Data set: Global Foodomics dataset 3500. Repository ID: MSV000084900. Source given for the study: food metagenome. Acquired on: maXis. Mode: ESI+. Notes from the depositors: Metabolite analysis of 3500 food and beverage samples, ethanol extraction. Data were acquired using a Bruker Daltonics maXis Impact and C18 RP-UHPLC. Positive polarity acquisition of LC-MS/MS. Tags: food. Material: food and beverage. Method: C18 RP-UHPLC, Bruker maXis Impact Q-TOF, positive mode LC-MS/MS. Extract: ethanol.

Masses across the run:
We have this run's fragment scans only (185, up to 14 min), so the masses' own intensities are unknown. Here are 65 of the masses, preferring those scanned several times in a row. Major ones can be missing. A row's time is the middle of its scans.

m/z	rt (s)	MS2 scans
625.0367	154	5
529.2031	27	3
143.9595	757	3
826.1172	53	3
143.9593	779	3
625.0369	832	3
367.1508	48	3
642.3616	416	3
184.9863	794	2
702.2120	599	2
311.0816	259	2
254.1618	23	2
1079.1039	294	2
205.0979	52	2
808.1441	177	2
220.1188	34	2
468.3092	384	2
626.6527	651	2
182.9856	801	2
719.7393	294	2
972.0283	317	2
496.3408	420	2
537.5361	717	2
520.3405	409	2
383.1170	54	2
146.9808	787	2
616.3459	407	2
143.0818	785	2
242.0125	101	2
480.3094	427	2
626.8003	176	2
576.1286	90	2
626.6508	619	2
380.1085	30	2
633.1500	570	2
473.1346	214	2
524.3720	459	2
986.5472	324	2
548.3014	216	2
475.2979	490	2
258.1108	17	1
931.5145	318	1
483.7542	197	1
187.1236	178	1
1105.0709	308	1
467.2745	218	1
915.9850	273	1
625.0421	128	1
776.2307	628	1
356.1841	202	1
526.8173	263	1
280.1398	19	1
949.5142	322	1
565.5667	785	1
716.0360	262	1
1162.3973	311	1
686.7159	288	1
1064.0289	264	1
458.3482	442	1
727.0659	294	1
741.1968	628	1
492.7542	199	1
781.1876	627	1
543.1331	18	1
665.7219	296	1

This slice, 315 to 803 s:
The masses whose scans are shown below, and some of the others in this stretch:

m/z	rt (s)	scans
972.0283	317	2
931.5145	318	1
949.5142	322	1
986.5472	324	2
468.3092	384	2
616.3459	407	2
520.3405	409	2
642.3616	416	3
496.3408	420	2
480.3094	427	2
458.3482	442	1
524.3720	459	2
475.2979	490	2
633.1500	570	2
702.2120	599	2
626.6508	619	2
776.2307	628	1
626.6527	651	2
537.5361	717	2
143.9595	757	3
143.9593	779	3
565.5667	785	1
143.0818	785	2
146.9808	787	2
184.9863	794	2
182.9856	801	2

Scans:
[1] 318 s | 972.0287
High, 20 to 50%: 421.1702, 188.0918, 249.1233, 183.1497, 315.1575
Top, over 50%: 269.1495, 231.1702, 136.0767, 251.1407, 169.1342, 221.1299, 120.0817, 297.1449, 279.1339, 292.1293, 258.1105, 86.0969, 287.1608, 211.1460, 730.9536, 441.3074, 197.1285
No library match. Formula: undetermined. Fragments with one fitting formula: 136.0767 C8H10NO+, 120.0817 C8H10N+, 86.0969 C5H12N+. Commonly read as 136.0767 (tyrosine immonium), 120.0817 (phenylalanine immonium), 86.0969 (leucine or isoleucine immonium), though other structures fit.

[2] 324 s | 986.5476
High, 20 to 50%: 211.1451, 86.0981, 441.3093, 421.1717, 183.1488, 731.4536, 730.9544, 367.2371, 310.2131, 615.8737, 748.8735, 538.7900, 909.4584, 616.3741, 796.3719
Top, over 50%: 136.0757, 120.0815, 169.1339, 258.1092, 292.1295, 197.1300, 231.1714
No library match. Formula: undetermined. Fragments with one fitting formula: 120.0815 C8H10N+. Commonly read as 120.0815 (phenylalanine immonium), though other structures fit.

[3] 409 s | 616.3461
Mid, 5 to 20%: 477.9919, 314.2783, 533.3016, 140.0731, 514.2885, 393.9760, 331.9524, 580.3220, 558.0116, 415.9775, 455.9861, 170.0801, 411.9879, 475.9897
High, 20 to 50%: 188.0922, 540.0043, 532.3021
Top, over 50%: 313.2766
Ion C27H55NO12P+, likely [M+H]+ of C27H54NO12P; structure open. A better scan would help confirm this. (p = 0.84).
Peak assignments: 313.2766: C19H37O3+; 188.0922: C8H14NO4+
Candidates for C27H54NO12P [M+H]+, with the chance of each: CCCCCCCCCCCCCCCC(=O)OCC(O)COP(=O)(O)OCCNCC1(O)OCC(O)C(O)C1O (18%); CCCCCCCCCCCCCCCC(=O)OC(CO)COP(=O)(O)OCCNCC1(O)OCC(O)C(O)C1O (8%); none of these (74%)

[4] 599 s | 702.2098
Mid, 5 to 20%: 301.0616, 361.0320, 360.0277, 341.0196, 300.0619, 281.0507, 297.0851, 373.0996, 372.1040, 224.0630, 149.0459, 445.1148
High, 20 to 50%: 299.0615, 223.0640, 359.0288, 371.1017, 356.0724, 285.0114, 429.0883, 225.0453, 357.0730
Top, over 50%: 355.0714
Likely siloxane background ion. (p = 0.95)

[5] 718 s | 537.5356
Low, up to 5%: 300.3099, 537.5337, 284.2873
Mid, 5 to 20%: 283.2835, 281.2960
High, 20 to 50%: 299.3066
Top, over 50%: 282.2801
Tentatively N-[2-(hexadecanoylamino)ethyl]hexadecanamide, CCCCCCCCCCCCCCCC(=O)NCCNC(=O)CCCCCCCCCCCCCCC or a related isomer (C34H68N2O2, [M+H]+). (p = 0.68).
Peak assignments: 537.5337: C34H69N2O2+ precursor; 299.3066: C18H39N2O+; 282.2801: C18H36NO+; 281.2960: C18H37N2+

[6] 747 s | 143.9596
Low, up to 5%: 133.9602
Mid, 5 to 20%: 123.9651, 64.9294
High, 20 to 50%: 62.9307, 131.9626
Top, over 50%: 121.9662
Likely inorganic or metal-containing ion. (p = 0.80)

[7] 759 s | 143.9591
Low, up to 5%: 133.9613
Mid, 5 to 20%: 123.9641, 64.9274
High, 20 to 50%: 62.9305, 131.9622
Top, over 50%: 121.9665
Likely inorganic or metal-containing ion. (p = 0.80)

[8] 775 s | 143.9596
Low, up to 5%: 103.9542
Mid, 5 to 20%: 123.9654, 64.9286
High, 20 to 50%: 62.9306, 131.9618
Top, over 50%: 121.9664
Likely inorganic or metal-containing ion. (p = 0.80)

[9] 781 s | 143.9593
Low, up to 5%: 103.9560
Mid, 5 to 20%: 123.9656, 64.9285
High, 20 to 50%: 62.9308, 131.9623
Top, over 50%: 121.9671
Likely inorganic or metal-containing ion. (p = 0.80)

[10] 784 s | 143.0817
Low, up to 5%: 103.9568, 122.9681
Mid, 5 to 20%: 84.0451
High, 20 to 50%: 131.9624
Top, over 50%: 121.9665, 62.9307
Ion formula probably C6H11N2O2+. Some main peaks are unassigned, so the spectrum may be mixed.

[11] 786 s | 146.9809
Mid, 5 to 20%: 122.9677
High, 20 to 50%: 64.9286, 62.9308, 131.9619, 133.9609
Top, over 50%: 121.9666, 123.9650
Likely inorganic or metal-containing ion. (p = 0.80)

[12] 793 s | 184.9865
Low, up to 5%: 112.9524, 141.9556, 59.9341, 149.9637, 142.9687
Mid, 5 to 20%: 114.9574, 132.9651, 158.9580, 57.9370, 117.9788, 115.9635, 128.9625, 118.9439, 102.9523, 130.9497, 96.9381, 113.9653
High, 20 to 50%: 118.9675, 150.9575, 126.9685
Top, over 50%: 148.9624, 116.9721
Likely inorganic or metal-containing ion. (p = 0.80)

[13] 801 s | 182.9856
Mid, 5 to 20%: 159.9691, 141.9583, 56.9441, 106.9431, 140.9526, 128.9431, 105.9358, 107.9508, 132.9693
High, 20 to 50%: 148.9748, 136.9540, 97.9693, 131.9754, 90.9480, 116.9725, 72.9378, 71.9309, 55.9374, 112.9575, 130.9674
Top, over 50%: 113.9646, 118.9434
Likely inorganic or metal-containing ion. (p = 0.80)

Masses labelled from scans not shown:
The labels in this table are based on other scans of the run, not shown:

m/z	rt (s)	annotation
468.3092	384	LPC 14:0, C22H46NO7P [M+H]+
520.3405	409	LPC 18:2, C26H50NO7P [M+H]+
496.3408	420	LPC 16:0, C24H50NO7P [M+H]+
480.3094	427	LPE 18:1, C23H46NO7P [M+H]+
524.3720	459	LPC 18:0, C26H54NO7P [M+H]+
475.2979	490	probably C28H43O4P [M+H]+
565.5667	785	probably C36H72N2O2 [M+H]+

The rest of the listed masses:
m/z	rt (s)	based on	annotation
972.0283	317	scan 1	not assigned
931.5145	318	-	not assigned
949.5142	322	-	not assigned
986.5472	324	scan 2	not assigned
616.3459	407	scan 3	probably C27H54NO12P [M+H]+
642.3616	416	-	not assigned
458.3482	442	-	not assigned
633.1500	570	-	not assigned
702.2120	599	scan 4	probably a siloxane background ion
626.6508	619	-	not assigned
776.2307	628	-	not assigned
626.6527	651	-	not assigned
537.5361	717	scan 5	tentatively N-[2-(hexadecanoylamino)ethyl]hexadecanamide or an isomer, C34H68N2O2 [M+H]+, usually a lab contaminant
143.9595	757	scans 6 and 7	probably an inorganic or metal-containing ion
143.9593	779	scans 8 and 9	probably an inorganic or metal-containing ion
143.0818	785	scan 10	tentatively C6H11N2O2+ (the spectrum may be mixed)
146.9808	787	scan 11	probably an inorganic or metal-containing ion
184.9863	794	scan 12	probably an inorganic or metal-containing ion
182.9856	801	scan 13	probably an inorganic or metal-containing ion